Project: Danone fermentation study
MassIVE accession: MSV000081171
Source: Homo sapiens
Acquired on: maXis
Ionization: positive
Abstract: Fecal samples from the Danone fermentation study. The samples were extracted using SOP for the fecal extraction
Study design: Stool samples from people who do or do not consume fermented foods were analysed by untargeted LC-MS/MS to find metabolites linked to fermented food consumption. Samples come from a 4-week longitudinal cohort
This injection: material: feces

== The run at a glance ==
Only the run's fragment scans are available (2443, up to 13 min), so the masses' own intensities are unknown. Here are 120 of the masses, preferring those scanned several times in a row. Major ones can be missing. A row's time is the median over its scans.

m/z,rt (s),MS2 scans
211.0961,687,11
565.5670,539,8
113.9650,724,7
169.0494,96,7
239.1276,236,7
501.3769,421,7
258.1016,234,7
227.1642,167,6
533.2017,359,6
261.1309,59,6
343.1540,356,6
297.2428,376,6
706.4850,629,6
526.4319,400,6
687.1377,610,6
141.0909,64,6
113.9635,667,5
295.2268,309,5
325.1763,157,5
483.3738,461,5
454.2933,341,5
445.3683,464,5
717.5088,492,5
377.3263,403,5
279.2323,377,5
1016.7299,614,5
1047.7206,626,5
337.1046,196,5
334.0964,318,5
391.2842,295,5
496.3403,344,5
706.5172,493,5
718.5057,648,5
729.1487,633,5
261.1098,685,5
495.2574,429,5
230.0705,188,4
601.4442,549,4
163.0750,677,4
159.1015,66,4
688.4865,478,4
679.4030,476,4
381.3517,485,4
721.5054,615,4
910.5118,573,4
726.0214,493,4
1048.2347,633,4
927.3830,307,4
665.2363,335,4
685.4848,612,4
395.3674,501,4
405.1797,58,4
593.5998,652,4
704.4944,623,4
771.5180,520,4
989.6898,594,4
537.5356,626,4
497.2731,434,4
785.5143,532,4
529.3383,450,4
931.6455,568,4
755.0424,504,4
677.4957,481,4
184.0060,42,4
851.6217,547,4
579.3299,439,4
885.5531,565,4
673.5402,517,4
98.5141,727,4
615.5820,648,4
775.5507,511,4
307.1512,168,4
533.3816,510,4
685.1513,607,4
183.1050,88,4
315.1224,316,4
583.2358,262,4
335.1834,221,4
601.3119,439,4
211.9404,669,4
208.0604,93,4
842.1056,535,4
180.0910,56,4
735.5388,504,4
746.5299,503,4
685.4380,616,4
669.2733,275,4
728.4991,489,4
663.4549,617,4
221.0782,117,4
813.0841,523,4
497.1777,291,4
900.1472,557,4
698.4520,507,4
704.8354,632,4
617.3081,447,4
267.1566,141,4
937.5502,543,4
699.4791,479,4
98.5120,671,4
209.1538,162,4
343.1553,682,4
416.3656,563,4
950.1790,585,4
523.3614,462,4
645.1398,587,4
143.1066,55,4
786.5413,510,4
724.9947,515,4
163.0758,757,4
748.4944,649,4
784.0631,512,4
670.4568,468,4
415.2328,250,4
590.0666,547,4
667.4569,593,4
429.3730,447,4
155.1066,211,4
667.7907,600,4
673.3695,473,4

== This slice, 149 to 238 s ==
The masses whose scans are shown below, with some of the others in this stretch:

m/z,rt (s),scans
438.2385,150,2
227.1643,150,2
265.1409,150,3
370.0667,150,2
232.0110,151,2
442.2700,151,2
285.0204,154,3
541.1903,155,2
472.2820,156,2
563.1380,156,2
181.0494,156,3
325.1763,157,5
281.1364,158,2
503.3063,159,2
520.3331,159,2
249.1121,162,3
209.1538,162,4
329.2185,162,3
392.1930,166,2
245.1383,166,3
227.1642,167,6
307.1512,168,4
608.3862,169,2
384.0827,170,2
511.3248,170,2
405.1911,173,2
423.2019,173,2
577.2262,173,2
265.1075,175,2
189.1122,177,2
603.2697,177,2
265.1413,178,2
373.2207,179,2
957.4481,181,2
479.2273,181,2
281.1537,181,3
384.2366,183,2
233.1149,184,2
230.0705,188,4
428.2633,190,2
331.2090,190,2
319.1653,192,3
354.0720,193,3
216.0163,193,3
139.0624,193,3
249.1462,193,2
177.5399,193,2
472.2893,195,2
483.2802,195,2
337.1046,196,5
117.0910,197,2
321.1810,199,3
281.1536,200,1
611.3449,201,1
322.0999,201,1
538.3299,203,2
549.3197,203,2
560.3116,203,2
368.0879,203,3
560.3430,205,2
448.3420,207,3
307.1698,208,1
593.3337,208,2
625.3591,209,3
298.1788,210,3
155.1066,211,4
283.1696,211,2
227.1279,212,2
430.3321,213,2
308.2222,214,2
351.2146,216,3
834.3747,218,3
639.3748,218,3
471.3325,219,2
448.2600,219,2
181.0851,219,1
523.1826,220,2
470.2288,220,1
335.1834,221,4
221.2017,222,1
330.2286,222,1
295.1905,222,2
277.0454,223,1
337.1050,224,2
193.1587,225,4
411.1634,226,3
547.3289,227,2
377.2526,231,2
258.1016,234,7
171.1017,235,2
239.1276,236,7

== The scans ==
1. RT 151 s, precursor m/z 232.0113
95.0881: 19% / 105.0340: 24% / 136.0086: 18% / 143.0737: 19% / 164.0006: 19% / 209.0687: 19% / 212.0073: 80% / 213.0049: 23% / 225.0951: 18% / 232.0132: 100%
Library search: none. No confident formula.

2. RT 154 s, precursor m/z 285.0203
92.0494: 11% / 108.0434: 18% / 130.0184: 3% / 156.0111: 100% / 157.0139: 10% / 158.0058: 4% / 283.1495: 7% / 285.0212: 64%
Best structure, with high confidence: Sulfachloropyridazine, Nc1ccc(S(=O)(=O)Nc2ccc(Cl)nn2)cc1 (C10H9ClN4O2S, [M+H]+). Confidence 0.90.
Peaks:
92.0494 = C6H6N+ (piece *c1ccc(N)cc1)
108.0434 = C6H6NO+
156.0111 = C6H6NO2S+ (piece *S(=O)(=O)c1ccc(N)cc1)
285.0212 = C10H10ClN4O2S+ (precursor)
Structure candidates for C10H9ClN4O2S [M+H]+, most likely first:
Sulfachloropyridazine, Nc1ccc(S(=O)(=O)Nc2ccc(Cl)nn2)cc1 90%
Sulfaclozine, Nc1ccc(S(=O)(=O)Nc2cncc(Cl)n2)cc1 4%
not listed 6%

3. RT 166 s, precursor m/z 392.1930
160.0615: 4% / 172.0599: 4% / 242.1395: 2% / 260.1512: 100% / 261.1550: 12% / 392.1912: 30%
Likely formula C18H25N5O5 ([M+H]+, ion C18H26N5O5+). Confidence 0.98.
Peaks:
160.0615 = C7H6N5+
260.1512 = C13H18N5O+
392.1912 = C18H26N5O5+ (precursor)
Structure candidates for C18H25N5O5 [M+H]+, most likely first:
CCCCCC(O)c1cnc2c3ncn(C4OC(CO)C(O)C4O)c3ncn12 (in silico) 19%
CCCCCC(O)C#Cc1nc(N)c2ncn(C3OC(CO)C(O)C3O)c2n1 12%
not listed 69%

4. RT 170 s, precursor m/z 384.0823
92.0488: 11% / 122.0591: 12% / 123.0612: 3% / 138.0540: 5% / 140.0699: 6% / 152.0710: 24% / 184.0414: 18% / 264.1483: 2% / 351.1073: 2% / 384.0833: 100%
Likely formula C16H15F2N3O4S ([M+H]+, ion C16H16F2N3O4S+). Confidence 0.90. Likely class: Benzimidazoles.
Peaks:
92.0488 = C6H6N+
122.0591 = C7H8NO+
138.0540 = C7H8NO2+
140.0699 = C7H10NO2+
184.0414 = C5H8F2NO4+
384.0833 = C16H16F2N3O4S+ (precursor)
Structure candidates for C16H15F2N3O4S [M+H]+, most likely first:
COc1ccnc(CSn2cnc3c2CCC2=C3OC(F)(F)O2)c1OC 16%
COc1ccnc(CSc2nc3cc(OC(F)F)c(O)cc3[nH]2)c1OC (in silico) 9%
Pantoprazole, COc1ccnc(CS(=O)c2nc3cc(OC(F)F)ccc3[nH]2)c1OC 4%
not listed 71%

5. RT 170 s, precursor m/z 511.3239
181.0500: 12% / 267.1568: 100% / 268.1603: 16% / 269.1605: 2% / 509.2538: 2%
Ion formula C26H48NaO8+; adduct and structure open. Confidence 0.98.
Peaks:
181.0500 = C9H9O4+
267.1568 = C13H24NaO4+

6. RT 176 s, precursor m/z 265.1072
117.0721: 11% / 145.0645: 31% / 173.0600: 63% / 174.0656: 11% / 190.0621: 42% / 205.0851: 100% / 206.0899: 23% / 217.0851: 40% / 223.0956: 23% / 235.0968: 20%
Ion formula C14H17O5+; adduct and structure open. Confidence 1.00.
Peaks:
145.0645 = C10H9O+
173.0600 = C11H9O2+ (loss of C3H8O3)
190.0621 = C11H10O3+•
205.0851 = C12H13O3+ (loss of C2H4O2)
217.0851 = C13H13O3+ (loss of CH4O2)
223.0956 = C12H15O4+ (loss of C2H2O)
235.0968 = C13H15O4+ (loss of CH2O)
Structure candidates for C14H16O5 [M+H]+, most likely first:
COC(=O)C=CC=Cc1cc(OC)c(O)c(OC)c1 13%
not listed 87%

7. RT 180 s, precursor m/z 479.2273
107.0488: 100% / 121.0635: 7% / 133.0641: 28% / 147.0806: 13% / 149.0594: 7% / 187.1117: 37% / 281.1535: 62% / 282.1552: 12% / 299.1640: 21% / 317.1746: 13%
Tentatively OCC1OC(OC(CCc2ccc(O)cc2)CC(O)CCc2ccc(O)cc2)C(O)C(O)C1O or a related isomer (C25H34O9, [M+H]+). Confidence 0.52.
Peaks:
107.0488 = C7H7O+
133.0641 = C9H9O+
147.0806 = C10H11O+
149.0594 = C9H9O2+
187.1117 = C13H15O+
281.1535 = C19H21O2+
299.1640 = C19H23O3+
317.1746 = C19H25O4+
Structure candidates for C25H34O9 [M+H]+, most likely first:
OCC1OC(OC(CCc2ccc(O)cc2)CC(O)CCc2ccc(O)cc2)C(O)C(O)C1O 32%
OCC1OC(OC(CCc2ccc(O)cc2)C(O)CCCc2ccc(O)cc2)C(O)C(O)C1O 4%
not listed 64%

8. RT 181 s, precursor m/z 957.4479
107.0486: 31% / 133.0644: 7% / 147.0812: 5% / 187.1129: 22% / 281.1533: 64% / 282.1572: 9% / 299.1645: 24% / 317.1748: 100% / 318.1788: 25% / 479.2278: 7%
Comes out with scan 7, and the two masses fit one molecule, C25H34O9, as [M+H]+ there and [2M+H]+ here. So this ion is probably C50H69O18+.
Peaks:
107.0486 = C7H7O+
133.0644 = C9H9O+
147.0812 = C10H11O+
281.1533 = C19H21O2+
299.1645 = C19H23O3+
317.1748 = C19H25O4+
479.2278 = C25H35O9+

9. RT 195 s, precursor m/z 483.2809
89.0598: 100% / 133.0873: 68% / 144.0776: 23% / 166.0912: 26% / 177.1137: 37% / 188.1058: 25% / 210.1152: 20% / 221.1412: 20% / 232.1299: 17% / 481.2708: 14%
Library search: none. No confident formula. Fragments with one fitting formula: 89.0598 C4H9O2+.

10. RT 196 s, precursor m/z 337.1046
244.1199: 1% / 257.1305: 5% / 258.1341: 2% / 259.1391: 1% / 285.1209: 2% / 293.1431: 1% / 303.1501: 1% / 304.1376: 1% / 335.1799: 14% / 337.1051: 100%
Best ion formula, uncertain: C18H18NaO5+. This scan alone may not settle the call.

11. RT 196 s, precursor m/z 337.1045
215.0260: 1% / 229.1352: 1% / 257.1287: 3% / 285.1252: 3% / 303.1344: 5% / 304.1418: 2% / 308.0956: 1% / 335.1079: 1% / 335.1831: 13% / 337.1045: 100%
Best ion formula, uncertain: C18H18NaO5+. This scan alone may not settle the call.

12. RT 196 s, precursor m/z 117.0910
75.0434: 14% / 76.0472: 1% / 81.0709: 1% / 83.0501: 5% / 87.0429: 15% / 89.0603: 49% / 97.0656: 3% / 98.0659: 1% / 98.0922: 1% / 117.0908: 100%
Likely formula C6H12O2 ([M+H]+, ion C6H13O2+). This scan alone may not settle the call. Confidence 0.93.
Peaks:
75.0434 = C3H7O2+ (loss of C3H6)
89.0603 = C4H9O2+ (loss of C2H4)
117.0908 = C6H13O2+ (precursor)
Structure candidates for C6H12O2 [M+H]+, most likely first:
hexanoate, CCCCCC(=O)O 25%
2-Methylvaleric Acid, CCCC(C)C(=O)O 9%
CCC(C)CC(=O)O 6%
2-ethylbutyric acid, CCC(CC)C(=O)O 5%
4-Methylvaleric acid, CC(C)CCC(=O)O 5%
not listed 50%

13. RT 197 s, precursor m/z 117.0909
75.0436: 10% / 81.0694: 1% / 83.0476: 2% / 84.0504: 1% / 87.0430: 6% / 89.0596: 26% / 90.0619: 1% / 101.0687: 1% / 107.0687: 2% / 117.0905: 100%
Likely formula C6H12O2 ([M+H]+, ion C6H13O2+). Confidence 0.99. Likely class: Fatty Acyls.
Peaks:
75.0436 = C3H7O2+ (loss of C3H6)
81.0694 = C6H9+ (loss of 2 H2O)
87.0430 = C4H7O2+ (loss of C2H6)
89.0596 = C4H9O2+ (loss of C2H4)
117.0905 = C6H13O2+ (precursor)
Structure candidates for C6H12O2 [M+H]+, most likely first:
hexanoate, CCCCCC(=O)O 37%
4-Methylvaleric acid, CC(C)CCC(=O)O 7%
2-Methylvaleric Acid, CCCC(C)C(=O)O 4%
2,2-dimethylbutyric acid, CCC(C)(C)C(=O)O 3%
2-ethylbutyric acid, CCC(CC)C(=O)O 3%
not listed 46%

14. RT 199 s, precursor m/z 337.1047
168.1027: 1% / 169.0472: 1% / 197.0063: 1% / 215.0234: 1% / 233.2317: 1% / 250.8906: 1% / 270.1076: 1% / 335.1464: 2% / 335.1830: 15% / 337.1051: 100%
Best ion formula, uncertain: C18H18NaO5+. This scan alone may not settle the call.

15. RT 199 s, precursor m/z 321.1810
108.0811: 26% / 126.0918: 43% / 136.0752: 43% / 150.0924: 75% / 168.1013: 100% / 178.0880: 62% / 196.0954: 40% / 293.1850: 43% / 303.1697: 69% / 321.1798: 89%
Likely formula C17H24N2O4 ([M+H]+, ion C17H25N2O4+). This scan alone may not settle the call. Confidence 0.90.
Peaks:
108.0811 = C7H10N+
126.0918 = C7H12NO+
136.0752 = C8H10NO+
168.1013 = C9H14NO2+
293.1850 = C16H25N2O3+ (loss of CO)
303.1697 = C17H23N2O3+ (loss of H2O)
321.1798 = C17H25N2O4+ (precursor)

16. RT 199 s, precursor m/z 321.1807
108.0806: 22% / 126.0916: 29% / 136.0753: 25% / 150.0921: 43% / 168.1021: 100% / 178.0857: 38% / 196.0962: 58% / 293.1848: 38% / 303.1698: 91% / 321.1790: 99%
Likely formula C17H24N2O4 ([M+H]+, ion C17H25N2O4+). Confidence 0.90.
Peaks:
108.0806 = C7H10N+
126.0916 = C7H12NO+
136.0753 = C8H10NO+
150.0921 = C9H12NO+
168.1021 = C9H14NO2+
178.0857 = C10H12NO2+
196.0962 = C10H14NO3+
293.1848 = C16H25N2O3+ (loss of CO)
303.1698 = C17H23N2O3+ (loss of H2O)
321.1790 = C17H25N2O4+ (precursor)

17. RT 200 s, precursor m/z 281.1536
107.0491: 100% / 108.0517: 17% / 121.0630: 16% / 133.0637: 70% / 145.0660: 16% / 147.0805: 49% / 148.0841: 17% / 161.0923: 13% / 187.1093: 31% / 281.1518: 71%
Ion formula C19H21O2+; adduct and structure open. This scan alone may not settle the call. Confidence 0.92.
Peaks:
107.0491 = C7H7O+
133.0637 = C9H9O+
147.0805 = C10H11O+
281.1518 = C19H21O2+ (precursor)

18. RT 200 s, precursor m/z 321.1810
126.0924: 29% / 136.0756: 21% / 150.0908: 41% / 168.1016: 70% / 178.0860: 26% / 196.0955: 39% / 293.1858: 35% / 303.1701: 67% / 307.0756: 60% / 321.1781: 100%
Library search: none. No confident formula. Precursor loses H2O to 303.1701, CO to 293.1858. Fragments with one fitting formula: 136.0756 C8H10NO+.

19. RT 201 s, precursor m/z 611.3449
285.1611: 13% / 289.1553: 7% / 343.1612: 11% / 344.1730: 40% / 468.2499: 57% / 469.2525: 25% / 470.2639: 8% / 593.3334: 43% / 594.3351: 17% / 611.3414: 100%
Likely formula C33H46N4O7 ([M+H]+, ion C33H47N4O7+). Confidence 0.92.
Peaks:
289.1553 = C16H21N2O3+
343.1612 = C14H23N4O6+
344.1730 = C19H24N2O4+•
468.2499 = C26H34N3O5+
470.2639 = C26H36N3O5+
593.3334 = C33H45N4O6+ (loss of H2O)
611.3414 = C33H47N4O7+ (precursor)

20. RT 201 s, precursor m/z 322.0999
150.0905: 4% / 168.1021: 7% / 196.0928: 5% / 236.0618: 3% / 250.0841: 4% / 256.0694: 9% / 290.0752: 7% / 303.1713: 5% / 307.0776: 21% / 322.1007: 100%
Best ion formula, uncertain: C15H14F2N3O3+. This scan alone may not settle the call.

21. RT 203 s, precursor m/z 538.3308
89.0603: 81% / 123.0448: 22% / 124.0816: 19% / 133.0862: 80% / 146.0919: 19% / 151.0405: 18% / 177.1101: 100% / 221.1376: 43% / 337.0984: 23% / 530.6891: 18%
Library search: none. No confident formula. Fragments with one fitting formula: 146.0919 C5H12N3O2+, 133.0862 C6H13O3+, 89.0603 C4H9O2+.

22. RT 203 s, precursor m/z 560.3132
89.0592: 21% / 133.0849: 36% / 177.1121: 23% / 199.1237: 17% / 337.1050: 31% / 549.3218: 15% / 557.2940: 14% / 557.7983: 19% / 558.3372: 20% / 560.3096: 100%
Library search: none. No confident formula. Fragments with one fitting formula: 89.0592 C4H9O2+.

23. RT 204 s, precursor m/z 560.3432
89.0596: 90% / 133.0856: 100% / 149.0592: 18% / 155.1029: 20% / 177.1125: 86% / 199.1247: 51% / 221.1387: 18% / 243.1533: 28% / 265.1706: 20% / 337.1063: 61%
Best ion formula, uncertain: C28H50NO10+. This scan alone may not settle the call. Confidence 0.81.
Peaks:
89.0596 = C4H9O2+
133.0856 = C6H13O3+
149.0592 = C9H9O2+
177.1125 = C8H17O4+
221.1387 = C10H21O5+

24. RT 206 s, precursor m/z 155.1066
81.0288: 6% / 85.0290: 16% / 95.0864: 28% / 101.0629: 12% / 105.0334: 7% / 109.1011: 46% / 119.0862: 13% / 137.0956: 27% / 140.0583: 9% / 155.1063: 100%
Likely formula C9H14O2 ([M+H]+, ion C9H15O2+). This scan alone may not settle the call. Confidence 0.86.
Peaks:
85.0290 = C4H5O2+ (loss of C5H10)
109.1011 = C8H13+ (loss of CH2O2)
119.0862 = C9H11+ (loss of 2 H2O)
137.0956 = C9H13O+ (loss of H2O)
155.1063 = C9H15O2+ (precursor)
Structure candidates for C9H14O2 [M+H]+, most likely first:
5-pent-1-enyloxolan-2-one, CCCC=CC1CCC(=O)O1 13%
5-(3-methylbut-1-enyl)oxolan-2-one, CC(C)C=CC1CCC(=O)O1 4%
not listed 83%

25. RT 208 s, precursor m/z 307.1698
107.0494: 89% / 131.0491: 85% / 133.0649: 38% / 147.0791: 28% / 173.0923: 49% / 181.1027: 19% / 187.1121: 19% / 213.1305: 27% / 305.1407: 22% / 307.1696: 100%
Best ion formula, uncertain: C21H23O2+. This scan alone may not settle the call.

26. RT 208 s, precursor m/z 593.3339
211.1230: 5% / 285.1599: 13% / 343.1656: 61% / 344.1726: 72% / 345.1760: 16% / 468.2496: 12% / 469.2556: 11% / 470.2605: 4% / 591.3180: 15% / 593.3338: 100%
Likely formula C33H44N4O6 ([M+H]+, ion C33H45N4O6+). Confidence 0.86.
Peaks:
211.1230 = C14H15N2+
285.1599 = C17H21N2O2+
343.1656 = C19H23N2O4+
344.1726 = C19H24N2O4+•
468.2496 = C26H34N3O5+
469.2556 = C26H35N3O5+•
593.3338 = C33H45N4O6+ (precursor)
Structure candidates for C33H44N4O6 [M+H]+, most likely first:
CCC1=C(C)C(=O)NC1CC1=NC(=Cc2[nH]c(CC3NC(=O)C(CC)C3C)c(C)c2CCC(=O)O)C(CCC(=O)O)=C1C (in silico) 12%
CCC=C(C)C(Cc1[nH]c(C=C2N=C(CC3NC(=O)C(C)=C3CC)C(C)=C2CCC(=O)O)c(CCC(=O)O)c1C)NC=O 4%
not listed 84%

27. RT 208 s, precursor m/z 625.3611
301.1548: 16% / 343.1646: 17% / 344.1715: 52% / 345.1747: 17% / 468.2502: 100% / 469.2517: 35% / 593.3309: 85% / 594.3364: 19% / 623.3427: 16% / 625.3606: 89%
Likely formula C34H48N4O7 ([M+H]+, ion C34H49N4O7+). Confidence 0.90.
Peaks:
301.1548 = C17H21N2O3+
343.1646 = C19H23N2O4+
344.1715 = C16H26NO7+
593.3309 = C33H45N4O6+ (loss of CH4O)
625.3606 = C34H49N4O7+ (precursor)

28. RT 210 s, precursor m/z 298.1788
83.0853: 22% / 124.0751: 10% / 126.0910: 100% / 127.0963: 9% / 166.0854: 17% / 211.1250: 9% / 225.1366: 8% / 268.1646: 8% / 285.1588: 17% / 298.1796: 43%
Best ion formula, uncertain: C17H25NNaO2+. This scan alone may not settle the call. Confidence 0.71.
Peaks:
83.0853 = C6H11+
124.0751 = C7H10NO+
126.0910 = C7H12NO+
166.0854 = C9H12NO2+
298.1796 = C17H25NNaO2+ (precursor)
Structure candidates for C17H25NO2 [M+Na]+, most likely first:
Menthyl anthranilate, CC1CCC(C(C)C)C(OC(=O)c2ccccc2N)C1 13%
not listed 87%

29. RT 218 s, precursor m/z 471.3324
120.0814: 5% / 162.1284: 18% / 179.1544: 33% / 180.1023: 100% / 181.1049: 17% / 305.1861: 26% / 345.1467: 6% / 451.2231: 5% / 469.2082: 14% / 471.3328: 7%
Best ion formula, uncertain: C27H43N4O3+. Confidence 0.56.
Peaks:
120.0814 = C8H10N+
162.1284 = C11H16N+
179.1544 = C11H19N2+
180.1023 = C10H14NO2+
305.1861 = C17H25N2O3+
471.3328 = C27H43N4O3+ (precursor)

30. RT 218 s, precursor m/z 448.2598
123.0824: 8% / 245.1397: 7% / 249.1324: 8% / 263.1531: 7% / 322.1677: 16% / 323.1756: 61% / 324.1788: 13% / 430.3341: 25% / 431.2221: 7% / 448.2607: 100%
Best ion formula, uncertain: C27H34N3O3+. Confidence 0.52.
Peaks:
245.1397 = C15H19NO2+•
263.1531 = C18H19N2+
322.1677 = C20H22N2O2+•
323.1756 = C20H23N2O2+
448.2607 = C27H34N3O3+ (precursor)

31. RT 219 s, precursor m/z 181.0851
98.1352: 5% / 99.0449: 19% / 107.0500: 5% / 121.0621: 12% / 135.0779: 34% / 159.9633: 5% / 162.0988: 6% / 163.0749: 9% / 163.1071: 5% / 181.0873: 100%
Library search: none. No confident formula. Precursor loses H2O to 163.0749.

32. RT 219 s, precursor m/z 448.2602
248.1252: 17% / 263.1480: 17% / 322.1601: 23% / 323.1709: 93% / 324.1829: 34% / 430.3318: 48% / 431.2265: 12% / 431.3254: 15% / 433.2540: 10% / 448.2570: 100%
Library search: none. No confident formula.

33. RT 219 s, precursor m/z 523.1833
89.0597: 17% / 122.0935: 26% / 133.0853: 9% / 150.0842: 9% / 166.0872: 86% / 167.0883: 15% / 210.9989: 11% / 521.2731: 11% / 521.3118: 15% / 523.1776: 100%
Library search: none. No confident formula. Fragments with one fitting formula: 89.0597 C4H9O2+.

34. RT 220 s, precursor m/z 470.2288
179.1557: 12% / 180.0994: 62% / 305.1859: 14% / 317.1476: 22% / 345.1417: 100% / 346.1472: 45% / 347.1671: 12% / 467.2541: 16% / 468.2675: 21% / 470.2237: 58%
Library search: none. No confident formula.

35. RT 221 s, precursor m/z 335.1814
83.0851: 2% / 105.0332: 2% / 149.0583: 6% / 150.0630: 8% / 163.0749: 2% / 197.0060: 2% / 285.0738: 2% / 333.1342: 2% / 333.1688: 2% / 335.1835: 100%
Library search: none. No confident formula. Fragments with one fitting formula: 83.0851 C6H11+.

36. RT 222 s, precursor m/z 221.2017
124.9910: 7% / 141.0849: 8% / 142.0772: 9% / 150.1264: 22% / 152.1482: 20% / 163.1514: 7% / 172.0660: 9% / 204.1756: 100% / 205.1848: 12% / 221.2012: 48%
Ion formula C14H25N2+; adduct and structure open. This scan alone may not settle the call.

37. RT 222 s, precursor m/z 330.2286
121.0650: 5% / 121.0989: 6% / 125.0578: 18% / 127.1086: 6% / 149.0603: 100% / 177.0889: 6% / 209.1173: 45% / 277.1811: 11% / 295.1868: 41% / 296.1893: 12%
Best ion formula, uncertain: C17H32NO5+. This scan alone may not settle the call.

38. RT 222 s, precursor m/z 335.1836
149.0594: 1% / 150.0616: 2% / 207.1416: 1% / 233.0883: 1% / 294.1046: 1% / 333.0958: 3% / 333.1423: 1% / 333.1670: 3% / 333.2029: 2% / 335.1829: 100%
Best ion formula, uncertain: C17H28NaO5+. This ion alone may not settle the call.

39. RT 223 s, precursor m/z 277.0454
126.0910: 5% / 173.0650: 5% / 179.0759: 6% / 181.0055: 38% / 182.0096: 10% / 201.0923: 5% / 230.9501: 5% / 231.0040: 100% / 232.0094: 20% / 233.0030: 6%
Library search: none. No confident formula. Precursor loses C2H6O to 231.0040.

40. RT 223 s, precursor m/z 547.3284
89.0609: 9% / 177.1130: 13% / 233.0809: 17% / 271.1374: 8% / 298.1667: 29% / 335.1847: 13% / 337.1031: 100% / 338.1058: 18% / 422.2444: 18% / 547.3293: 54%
Best ion formula, uncertain: C32H43N4O4+. This scan alone may not settle the call.

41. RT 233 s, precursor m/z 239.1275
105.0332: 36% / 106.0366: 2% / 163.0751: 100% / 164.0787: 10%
Likely formula C13H18O4 ([M+H]+, ion C13H19O4+). Confidence 1.00. Likely class: Benzene and substituted derivatives.
Peaks:
105.0332 = C7H5O+
163.0751 = C10H11O2+ (loss of C3H8O2)

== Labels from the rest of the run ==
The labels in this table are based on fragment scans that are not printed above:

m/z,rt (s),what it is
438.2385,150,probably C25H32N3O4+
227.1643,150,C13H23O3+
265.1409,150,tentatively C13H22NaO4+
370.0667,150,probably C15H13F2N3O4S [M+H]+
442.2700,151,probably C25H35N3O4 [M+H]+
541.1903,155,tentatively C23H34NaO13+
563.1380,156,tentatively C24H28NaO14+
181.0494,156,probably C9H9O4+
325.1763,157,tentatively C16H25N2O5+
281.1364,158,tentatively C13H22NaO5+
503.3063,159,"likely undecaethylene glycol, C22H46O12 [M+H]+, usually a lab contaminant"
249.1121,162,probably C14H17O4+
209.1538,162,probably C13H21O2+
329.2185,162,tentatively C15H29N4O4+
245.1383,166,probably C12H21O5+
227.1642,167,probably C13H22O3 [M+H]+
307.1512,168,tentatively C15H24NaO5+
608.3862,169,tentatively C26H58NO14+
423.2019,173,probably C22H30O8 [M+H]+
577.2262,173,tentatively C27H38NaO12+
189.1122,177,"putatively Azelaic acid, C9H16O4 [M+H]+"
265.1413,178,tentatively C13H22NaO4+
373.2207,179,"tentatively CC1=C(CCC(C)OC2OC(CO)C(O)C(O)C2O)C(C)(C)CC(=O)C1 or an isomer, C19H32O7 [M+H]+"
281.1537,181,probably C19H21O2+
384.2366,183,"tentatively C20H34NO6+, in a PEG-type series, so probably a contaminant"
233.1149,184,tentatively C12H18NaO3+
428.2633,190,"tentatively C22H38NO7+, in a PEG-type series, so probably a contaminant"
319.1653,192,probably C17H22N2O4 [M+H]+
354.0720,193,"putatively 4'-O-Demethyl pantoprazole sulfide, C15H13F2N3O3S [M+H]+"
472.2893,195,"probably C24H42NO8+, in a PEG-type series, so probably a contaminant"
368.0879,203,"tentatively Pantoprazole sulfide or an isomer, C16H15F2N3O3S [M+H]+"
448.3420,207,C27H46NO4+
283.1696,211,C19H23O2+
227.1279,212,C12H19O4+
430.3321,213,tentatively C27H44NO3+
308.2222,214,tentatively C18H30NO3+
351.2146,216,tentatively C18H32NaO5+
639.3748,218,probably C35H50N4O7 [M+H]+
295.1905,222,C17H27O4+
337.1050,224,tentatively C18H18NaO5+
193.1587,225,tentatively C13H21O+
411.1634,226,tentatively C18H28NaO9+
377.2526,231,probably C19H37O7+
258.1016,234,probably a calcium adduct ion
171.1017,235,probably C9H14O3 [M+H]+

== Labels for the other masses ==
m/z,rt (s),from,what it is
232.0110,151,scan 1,no label
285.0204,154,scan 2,"Sulfachloropyridazine, C10H9ClN4O2S [M+H]+, often an added standard"
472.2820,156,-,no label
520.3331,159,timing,"probably [M+NH4]+ of the molecule that gives 503.3063 (likely undecaethylene glycol), usually a lab contaminant"
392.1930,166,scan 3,probably C18H25N5O5 [M+H]+
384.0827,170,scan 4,probably C16H15F2N3O4S [M+H]+
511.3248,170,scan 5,C26H48NaO8+
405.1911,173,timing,probably [M+H-H2O]+ of the molecule that gives 423.2019 (C22H30O8)
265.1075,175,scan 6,C14H17O5+
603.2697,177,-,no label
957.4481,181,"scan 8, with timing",probably [2M+H]+ of the molecule that gives 479.2273 (C25H34O9)
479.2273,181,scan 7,"tentatively OCC1OC(OC(CCc2ccc(O)cc2)CC(O)CCc2ccc(O)cc2)C(O)C(O)C1O or an isomer, C25H34O9 [M+H]+"
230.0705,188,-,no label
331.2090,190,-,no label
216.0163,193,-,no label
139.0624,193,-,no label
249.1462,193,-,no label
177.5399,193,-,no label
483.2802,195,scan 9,no label
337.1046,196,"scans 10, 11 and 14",tentatively C18H18NaO5+
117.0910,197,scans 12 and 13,probably C6H12O2 [M+H]+
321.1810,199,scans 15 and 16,probably C17H24N2O4 [M+H]+
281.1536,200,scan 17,probably C19H21O2+
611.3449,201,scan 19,probably C33H46N4O7 [M+H]+
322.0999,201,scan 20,tentatively C15H14F2N3O3+
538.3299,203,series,"likely a PEG-type polymer or detergent, in a series 44.026 Da apart in neutral mass"
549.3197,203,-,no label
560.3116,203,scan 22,no label
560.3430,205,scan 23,"tentatively C28H50NO10+, in a PEG-type series, so probably a contaminant"
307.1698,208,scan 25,tentatively C21H23O2+
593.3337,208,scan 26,probably C33H44N4O6 [M+H]+
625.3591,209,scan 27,probably C34H48N4O7 [M+H]+
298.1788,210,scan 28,tentatively C17H25NNaO2+
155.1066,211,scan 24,probably C9H14O2 [M+H]+
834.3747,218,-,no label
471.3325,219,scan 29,tentatively C27H43N4O3+
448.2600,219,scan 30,tentatively C27H34N3O3+
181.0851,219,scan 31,no label
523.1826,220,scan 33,no label
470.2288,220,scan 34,no label
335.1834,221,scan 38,tentatively C17H28NaO5+
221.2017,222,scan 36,probably C14H25N2+
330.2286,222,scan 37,tentatively C17H32NO5+
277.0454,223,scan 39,no label
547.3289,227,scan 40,tentatively C32H43N4O4+
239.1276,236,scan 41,probably C13H18O4 [M+H]+

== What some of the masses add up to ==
- At 159 s, 2 masses probably come from one molecule, likely undecaethylene glycol (C22H46O12), usually a lab contaminant: 503.3063 [M+H]+ and 520.3331 [M+NH4]+.
- At 173 s, 2 masses probably come from one molecule, C22H30O8: 423.2019 [M+H]+ and 405.1911 [M+H-H2O]+.
- At 181 s, 2 masses probably come from one molecule, tentatively OCC1OC(OC(CCc2ccc(O)cc2)CC(O)CCc2ccc(O)cc2)C(O)C(O)C1O or an isomer (C25H34O9): 479.2273 [M+H]+ and 957.4481 [2M+H]+.